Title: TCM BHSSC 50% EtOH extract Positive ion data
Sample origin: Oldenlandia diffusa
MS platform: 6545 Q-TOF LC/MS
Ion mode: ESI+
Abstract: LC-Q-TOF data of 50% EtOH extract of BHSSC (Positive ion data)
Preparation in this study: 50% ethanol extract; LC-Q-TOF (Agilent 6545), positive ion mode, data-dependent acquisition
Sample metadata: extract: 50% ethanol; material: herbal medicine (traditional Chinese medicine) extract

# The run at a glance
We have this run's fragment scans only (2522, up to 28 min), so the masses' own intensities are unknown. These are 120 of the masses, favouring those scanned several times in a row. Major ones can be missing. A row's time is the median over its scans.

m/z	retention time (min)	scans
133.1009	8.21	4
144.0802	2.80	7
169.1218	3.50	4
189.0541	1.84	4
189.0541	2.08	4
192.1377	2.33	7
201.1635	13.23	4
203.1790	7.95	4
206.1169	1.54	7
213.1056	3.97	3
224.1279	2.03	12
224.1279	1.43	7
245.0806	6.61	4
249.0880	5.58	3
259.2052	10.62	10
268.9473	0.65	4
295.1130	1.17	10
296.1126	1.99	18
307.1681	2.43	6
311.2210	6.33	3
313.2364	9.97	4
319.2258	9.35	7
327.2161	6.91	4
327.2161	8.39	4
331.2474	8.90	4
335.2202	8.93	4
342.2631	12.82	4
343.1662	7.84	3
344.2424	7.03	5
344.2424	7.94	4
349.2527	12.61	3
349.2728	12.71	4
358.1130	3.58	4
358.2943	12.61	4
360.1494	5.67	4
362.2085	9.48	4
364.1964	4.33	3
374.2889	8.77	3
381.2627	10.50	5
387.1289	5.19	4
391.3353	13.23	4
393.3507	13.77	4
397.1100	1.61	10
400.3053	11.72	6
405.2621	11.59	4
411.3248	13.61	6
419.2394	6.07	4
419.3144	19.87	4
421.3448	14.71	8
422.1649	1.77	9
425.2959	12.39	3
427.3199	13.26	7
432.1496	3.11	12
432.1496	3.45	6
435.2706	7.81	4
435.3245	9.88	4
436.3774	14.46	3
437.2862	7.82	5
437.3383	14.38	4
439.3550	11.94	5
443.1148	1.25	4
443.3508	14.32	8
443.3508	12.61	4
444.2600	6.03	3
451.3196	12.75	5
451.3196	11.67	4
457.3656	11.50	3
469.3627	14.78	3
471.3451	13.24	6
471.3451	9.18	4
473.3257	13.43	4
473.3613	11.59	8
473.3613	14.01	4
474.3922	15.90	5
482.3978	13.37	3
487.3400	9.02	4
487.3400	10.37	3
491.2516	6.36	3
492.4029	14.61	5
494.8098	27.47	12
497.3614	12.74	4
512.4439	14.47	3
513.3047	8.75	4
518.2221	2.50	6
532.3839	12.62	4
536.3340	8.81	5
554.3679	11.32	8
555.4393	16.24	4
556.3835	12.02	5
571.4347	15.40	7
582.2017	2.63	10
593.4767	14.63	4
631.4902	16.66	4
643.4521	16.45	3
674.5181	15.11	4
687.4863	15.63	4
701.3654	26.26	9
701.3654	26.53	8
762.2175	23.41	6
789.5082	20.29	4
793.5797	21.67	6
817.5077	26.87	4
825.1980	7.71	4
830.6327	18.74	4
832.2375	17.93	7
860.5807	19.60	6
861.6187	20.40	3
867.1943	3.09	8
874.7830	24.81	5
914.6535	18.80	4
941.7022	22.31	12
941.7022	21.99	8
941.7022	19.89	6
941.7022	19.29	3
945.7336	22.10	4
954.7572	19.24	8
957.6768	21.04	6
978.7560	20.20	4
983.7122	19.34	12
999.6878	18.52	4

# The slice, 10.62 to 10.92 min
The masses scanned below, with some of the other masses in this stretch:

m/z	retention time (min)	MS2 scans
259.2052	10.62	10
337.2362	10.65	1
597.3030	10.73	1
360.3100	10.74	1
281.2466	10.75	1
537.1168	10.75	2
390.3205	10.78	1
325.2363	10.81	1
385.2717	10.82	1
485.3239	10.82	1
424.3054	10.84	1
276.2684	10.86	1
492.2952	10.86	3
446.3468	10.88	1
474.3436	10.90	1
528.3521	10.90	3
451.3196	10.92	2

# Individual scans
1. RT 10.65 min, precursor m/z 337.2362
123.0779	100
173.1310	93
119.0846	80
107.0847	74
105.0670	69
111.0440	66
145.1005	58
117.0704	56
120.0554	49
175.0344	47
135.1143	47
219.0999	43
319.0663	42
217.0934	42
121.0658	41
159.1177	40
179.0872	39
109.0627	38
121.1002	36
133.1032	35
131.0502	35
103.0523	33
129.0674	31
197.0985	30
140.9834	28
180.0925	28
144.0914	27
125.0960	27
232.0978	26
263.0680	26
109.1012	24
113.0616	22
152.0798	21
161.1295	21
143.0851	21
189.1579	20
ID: Ion formula C20H33O4+; adduct and structure open. Much of the strong signal is not assigned to this ion.

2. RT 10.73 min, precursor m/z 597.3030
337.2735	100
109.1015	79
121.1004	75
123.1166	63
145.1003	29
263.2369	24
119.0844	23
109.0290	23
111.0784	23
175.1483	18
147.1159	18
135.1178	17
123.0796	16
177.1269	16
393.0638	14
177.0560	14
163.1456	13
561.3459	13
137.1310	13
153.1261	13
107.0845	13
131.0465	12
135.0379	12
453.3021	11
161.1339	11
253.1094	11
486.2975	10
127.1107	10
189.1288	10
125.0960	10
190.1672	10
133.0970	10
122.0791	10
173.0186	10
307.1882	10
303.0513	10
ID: Tentatively the lipid LPI 18:2 (C27H49O12P, [M+H]+).
Annotated peaks:
- m/z 453.3021 C22H45O9+ (C5H5O3P lost)
- m/z 337.2735 C21H37O3+
- m/z 307.1882 C18H27O4+
- m/z 303.0513 C15H11O7+
- m/z 263.2369 C18H31O+
- m/z 177.1269 C12H17O+
- m/z 175.1483 C13H19+
- m/z 153.1261 C10H17O+
- m/z 147.1159 C11H15+
- m/z 145.1003 C11H13+
- m/z 137.1310 C10H17+
- m/z 127.1107 C8H15O+
- m/z 125.0960 C8H13O+
- m/z 123.1166 C9H15+
- m/z 123.0796 C8H11O+
- m/z 119.0844 C9H11+
- m/z 109.1015 C8H13+
- m/z 109.0290 C6H5O2+
- m/z 107.0845 C8H11+

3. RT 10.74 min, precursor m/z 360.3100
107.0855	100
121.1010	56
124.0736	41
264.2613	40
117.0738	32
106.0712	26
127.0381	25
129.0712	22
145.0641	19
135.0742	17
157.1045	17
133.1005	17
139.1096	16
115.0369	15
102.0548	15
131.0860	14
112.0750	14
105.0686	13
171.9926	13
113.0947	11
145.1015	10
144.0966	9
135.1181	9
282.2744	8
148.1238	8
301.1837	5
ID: Small ions: 145.1015 C11H13+, 131.0860 C10H11+, 107.0855 C8H11+, 102.0548 C4H8NO2+.

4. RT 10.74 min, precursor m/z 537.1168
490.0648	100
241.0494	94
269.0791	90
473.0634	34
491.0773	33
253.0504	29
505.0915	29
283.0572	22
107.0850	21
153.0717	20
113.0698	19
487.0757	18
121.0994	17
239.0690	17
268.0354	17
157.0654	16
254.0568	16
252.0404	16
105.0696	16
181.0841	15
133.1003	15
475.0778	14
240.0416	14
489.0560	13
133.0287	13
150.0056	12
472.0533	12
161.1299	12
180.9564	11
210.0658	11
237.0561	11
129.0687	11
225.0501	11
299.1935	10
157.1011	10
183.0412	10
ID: Neutral losses: CH4O to 505.0915. Small ions: 157.1011 C12H13+, 107.0850 C8H11+, 105.0696 C8H9+. Candidate ion formulas, none certain: C31H21O9+, score 0.35.

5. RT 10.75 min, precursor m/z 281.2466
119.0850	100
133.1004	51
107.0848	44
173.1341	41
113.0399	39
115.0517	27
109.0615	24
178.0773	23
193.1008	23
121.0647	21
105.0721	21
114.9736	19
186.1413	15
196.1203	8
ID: Ion formula probably C18H33O2+.

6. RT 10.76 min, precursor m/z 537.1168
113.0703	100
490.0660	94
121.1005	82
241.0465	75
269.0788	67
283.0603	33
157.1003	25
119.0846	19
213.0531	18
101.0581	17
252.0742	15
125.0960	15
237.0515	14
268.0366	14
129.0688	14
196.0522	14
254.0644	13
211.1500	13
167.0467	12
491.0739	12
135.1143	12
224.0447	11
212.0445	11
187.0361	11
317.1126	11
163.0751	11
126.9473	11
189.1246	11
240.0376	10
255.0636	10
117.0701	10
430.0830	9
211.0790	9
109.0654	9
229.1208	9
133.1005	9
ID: Neutral losses: C2H6O to 491.0739. Small ions: 117.0701 C9H9+, 109.0654 C7H9O+.

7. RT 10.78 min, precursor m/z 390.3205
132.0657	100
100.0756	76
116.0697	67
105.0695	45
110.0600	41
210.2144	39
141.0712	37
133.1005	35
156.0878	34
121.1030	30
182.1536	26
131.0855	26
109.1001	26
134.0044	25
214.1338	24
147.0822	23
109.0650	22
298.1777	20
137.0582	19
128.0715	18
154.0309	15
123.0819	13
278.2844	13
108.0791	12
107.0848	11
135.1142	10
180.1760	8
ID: Candidate ion formulas, none certain: C21H44NO5+, score 0.52. Under C21H44NO5+: fragment formulas: 278.2844 C19H36N+, 182.1536 C11H20NO+, 137.0582 C8H9O2+, 131.0855 C10H11+, 109.1001 C8H13+, 109.0650 C7H9O+, 107.0848 C8H11+, 105.0695 C8H9+.

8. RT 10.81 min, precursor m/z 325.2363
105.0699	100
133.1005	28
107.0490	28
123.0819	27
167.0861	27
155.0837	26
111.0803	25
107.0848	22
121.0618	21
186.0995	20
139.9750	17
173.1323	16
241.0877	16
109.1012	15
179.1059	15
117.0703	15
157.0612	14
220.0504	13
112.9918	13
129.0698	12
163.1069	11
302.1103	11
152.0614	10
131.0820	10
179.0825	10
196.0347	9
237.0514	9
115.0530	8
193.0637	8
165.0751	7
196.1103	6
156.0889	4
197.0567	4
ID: Ion formula probably C19H33O4+. The call may need more than this one scan.
Annotated peaks:
- m/z 179.1059 C11H15O2+ (C8H18O2 lost)
- m/z 173.1323 C13H17+
- m/z 167.0861 C13H11+
- m/z 155.0837 C12H11+
- m/z 129.0698 C10H9+
- m/z 117.0703 C9H9+
- m/z 115.0530 C9H7+
- m/z 111.0803 C7H11O+
- m/z 109.1012 C8H13+
- m/z 107.0848 C8H11+
- m/z 107.0490 C7H7O+
- m/z 105.0699 C8H9+

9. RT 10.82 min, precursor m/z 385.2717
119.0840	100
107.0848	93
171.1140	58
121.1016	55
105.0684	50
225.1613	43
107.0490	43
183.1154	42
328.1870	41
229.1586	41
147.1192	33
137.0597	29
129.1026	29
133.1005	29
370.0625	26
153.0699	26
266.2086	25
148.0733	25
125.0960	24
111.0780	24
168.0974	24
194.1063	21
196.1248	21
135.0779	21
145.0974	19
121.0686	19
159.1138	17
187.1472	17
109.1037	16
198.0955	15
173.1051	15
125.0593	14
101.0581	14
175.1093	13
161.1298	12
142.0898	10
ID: Candidate ion formulas, none certain: C23H38NaO3+, score 0.22.

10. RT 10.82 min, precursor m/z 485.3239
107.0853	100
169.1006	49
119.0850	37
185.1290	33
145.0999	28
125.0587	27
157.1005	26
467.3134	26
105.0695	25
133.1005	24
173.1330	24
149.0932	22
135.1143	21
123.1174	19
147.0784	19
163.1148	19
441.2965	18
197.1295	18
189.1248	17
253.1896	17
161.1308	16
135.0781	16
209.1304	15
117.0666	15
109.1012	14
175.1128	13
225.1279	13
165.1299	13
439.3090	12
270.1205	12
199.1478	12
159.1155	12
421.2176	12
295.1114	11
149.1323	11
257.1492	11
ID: Ion formula probably C30H45O5+. Another ion of the same compound would help confirm this.
Annotated peaks:
- m/z 467.3134 C30H43O4+ (H2O lost)
- m/z 441.2965 C28H41O4+ (C2H4O lost)
- m/z 225.1279 C16H17O+
- m/z 209.1304 C16H17+
- m/z 199.1478 C15H19+
- m/z 173.1330 C13H17+
- m/z 169.1006 C13H13+
- m/z 161.1308 C12H17+
- m/z 159.1155 C12H15+
- m/z 157.1005 C12H13+
- m/z 149.1323 C11H17+
- m/z 145.0999 C11H13+
- m/z 125.0587 C7H9O2+
- m/z 123.1174 C9H15+
- m/z 119.0850 C9H11+
- m/z 109.1012 C8H13+
- m/z 107.0853 C8H11+
- m/z 105.0695 C8H9+

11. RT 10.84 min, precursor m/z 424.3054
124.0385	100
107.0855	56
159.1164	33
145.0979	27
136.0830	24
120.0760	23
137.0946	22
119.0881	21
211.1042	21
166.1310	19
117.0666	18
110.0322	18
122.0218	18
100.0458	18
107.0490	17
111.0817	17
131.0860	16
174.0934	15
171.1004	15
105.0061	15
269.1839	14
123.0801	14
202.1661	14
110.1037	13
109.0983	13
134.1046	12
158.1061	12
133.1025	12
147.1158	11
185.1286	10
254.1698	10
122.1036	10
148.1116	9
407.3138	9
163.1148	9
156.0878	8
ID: Ion formula probably C24H42NO5+.

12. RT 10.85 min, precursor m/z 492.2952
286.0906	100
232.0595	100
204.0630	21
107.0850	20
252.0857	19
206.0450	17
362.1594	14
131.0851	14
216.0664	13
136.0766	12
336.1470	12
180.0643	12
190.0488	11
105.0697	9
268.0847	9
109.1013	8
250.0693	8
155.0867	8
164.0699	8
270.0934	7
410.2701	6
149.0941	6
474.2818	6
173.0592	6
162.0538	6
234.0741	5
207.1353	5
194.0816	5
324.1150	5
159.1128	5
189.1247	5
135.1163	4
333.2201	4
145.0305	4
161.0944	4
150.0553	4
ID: [M+H]+ of C27H41NO7; best candidate, uncertain: Funiculosin, CCC(C)CC(C)C=C(C)C1OC(c2c(O)c(C3C(O)C(O)C(O)C3O)cn(C)c2=O)CC=C1C.
Candidates for C27H41NO7 [M+H]+, with the chance of each:
- Funiculosin, CCC(C)CC(C)C=C(C)C1OC(c2c(O)c(C3C(O)C(O)C(O)C3O)cn(C)c2=O)CC=C1C: 0.54
- not listed: 0.46
Annotated peaks:
- m/z 474.2818 C27H40NO6+ (H2O lost)
- m/z 410.2701 C26H36NO3+
- m/z 362.1594 C19H24NO6+ (C8H18O lost)
- m/z 333.2201 C24H29O+
- m/z 286.0906 C12H16NO7+
- m/z 252.0857 C12H14NO5+
- m/z 250.0693 C12H12NO5+
- m/z 234.0741 C12H12NO4+
- m/z 232.0595 C12H10NO4+
- m/z 216.0664 C12H10NO3+
- m/z 206.0450 C10H8NO4+
- m/z 194.0816 C10H12NO3+
- m/z 190.0488 C10H8NO3+
- m/z 180.0643 C9H10NO3+
- m/z 173.0592 C11H9O2+
- m/z 164.0699 C9H10NO2+
- m/z 162.0538 C9H8NO2+
- m/z 161.0944 C11H13O+
- m/z 150.0553 C8H8NO2+
- m/z 136.0766 C8H10NO+
- m/z 135.1163 C10H15+
- m/z 131.0851 C10H11+
- m/z 109.1013 C8H13+
- m/z 107.0850 C8H11+
- m/z 105.0697 C8H9+

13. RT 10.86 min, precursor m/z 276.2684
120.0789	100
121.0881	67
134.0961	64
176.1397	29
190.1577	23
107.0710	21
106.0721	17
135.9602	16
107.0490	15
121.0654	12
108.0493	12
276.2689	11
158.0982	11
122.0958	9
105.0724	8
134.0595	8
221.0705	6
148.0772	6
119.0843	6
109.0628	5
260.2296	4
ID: Ion formula probably C19H34N+. Much of the strong signal is not assigned to this ion.

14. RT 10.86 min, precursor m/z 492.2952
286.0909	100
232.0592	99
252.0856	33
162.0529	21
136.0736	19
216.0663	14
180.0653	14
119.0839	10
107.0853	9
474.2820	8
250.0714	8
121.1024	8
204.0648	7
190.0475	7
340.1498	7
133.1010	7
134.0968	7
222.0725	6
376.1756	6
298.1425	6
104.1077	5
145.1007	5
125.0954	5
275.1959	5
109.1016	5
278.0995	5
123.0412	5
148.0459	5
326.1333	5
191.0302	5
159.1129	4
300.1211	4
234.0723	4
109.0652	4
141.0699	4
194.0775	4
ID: [M+H]+ of C27H41NO7; best candidate, uncertain: Funiculosin, CCC(C)CC(C)C=C(C)C1OC(c2c(O)c(C3C(O)C(O)C(O)C3O)cn(C)c2=O)CC=C1C.
Candidates for C27H41NO7 [M+H]+, with the chance of each:
- Funiculosin, CCC(C)CC(C)C=C(C)C1OC(c2c(O)c(C3C(O)C(O)C(O)C3O)cn(C)c2=O)CC=C1C: 0.54
- not listed: 0.46
Annotated peaks:
- m/z 474.2820 C27H40NO6+ (H2O lost)
- m/z 376.1756 C20H26NO6+ (C7H16O lost)
- m/z 286.0909 C12H16NO7+
- m/z 278.0995 C14H16NO5+
- m/z 252.0856 C12H14NO5+
- m/z 250.0714 C12H12NO5+
- m/z 232.0592 C12H10NO4+
- m/z 216.0663 C12H10NO3+
- m/z 204.0648 C11H10NO3+
- m/z 190.0475 C10H8NO3+
- m/z 180.0653 C9H10NO3+
- m/z 145.1007 C11H13+
- m/z 141.0699 C11H9+
- m/z 134.0968 C9H12N+
- m/z 125.0954 C8H13O+
- m/z 119.0839 C9H11+
- m/z 109.1016 C8H13+
- m/z 109.0652 C7H9O+
- m/z 107.0853 C8H11+
- m/z 104.1077 C5H14NO+

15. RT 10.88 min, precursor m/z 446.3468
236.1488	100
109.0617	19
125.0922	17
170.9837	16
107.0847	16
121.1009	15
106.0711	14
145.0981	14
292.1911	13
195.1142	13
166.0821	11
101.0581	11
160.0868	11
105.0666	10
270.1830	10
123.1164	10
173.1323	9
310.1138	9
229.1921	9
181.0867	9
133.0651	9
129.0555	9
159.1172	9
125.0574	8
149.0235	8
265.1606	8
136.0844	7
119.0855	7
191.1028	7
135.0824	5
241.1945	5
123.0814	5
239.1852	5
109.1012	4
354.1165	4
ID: Small ions: 173.1323 C13H17+, 159.1172 C12H15+, 123.1164 C9H15+, 119.0855 C9H11+.

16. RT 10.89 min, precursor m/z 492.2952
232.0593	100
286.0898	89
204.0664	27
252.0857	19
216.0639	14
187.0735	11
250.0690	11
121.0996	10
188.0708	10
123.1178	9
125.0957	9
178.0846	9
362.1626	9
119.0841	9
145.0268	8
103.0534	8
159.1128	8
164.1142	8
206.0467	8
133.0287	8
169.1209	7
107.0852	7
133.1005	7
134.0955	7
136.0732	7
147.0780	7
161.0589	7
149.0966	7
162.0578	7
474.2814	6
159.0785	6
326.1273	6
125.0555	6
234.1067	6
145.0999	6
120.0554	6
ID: Ion formula probably C27H42NO7+.
Annotated peaks:
- m/z 474.2814 C27H40NO6+ (H2O lost)
- m/z 286.0898 C12H16NO7+
- m/z 252.0857 C12H14NO5+
- m/z 250.0690 C12H12NO5+
- m/z 232.0593 C12H10NO4+
- m/z 216.0639 C12H10NO3+
- m/z 204.0664 C11H10NO3+
- m/z 188.0708 C11H10NO2+
- m/z 187.0735 C12H11O2+
- m/z 178.0846 C10H12NO2+
- m/z 169.1209 C10H17O2+
- m/z 161.0589 C10H9O2+
- m/z 159.0785 C11H11O+
- m/z 149.0966 C10H13O+
- m/z 145.0999 C11H13+
- m/z 145.0268 C9H5O2+
- m/z 134.0955 C9H12N+
- m/z 133.0287 C8H5O2+
- m/z 125.0957 C8H13O+
- m/z 123.1178 C9H15+
- m/z 119.0841 C9H11+
- m/z 107.0852 C8H11+
- m/z 103.0534 C8H7+

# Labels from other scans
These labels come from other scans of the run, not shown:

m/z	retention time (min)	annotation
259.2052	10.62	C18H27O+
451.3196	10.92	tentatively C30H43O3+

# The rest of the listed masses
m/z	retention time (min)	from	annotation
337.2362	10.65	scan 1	probably C20H33O4+ (the spectrum may be mixed)
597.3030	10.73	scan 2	tentatively LPI 18:2, C27H49O12P [M+H]+
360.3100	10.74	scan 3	unknown
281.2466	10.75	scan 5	tentatively C18H33O2+
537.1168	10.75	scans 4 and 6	unknown
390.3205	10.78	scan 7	unknown
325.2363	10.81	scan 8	tentatively C19H33O4+
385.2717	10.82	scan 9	unknown
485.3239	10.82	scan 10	tentatively C30H45O5+
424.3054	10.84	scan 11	tentatively C24H42NO5+
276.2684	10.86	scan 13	tentatively C19H34N+ (the spectrum may be mixed)
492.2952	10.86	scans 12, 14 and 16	tentatively Funiculosin, C27H41NO7 [M+H]+
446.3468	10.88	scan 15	unknown
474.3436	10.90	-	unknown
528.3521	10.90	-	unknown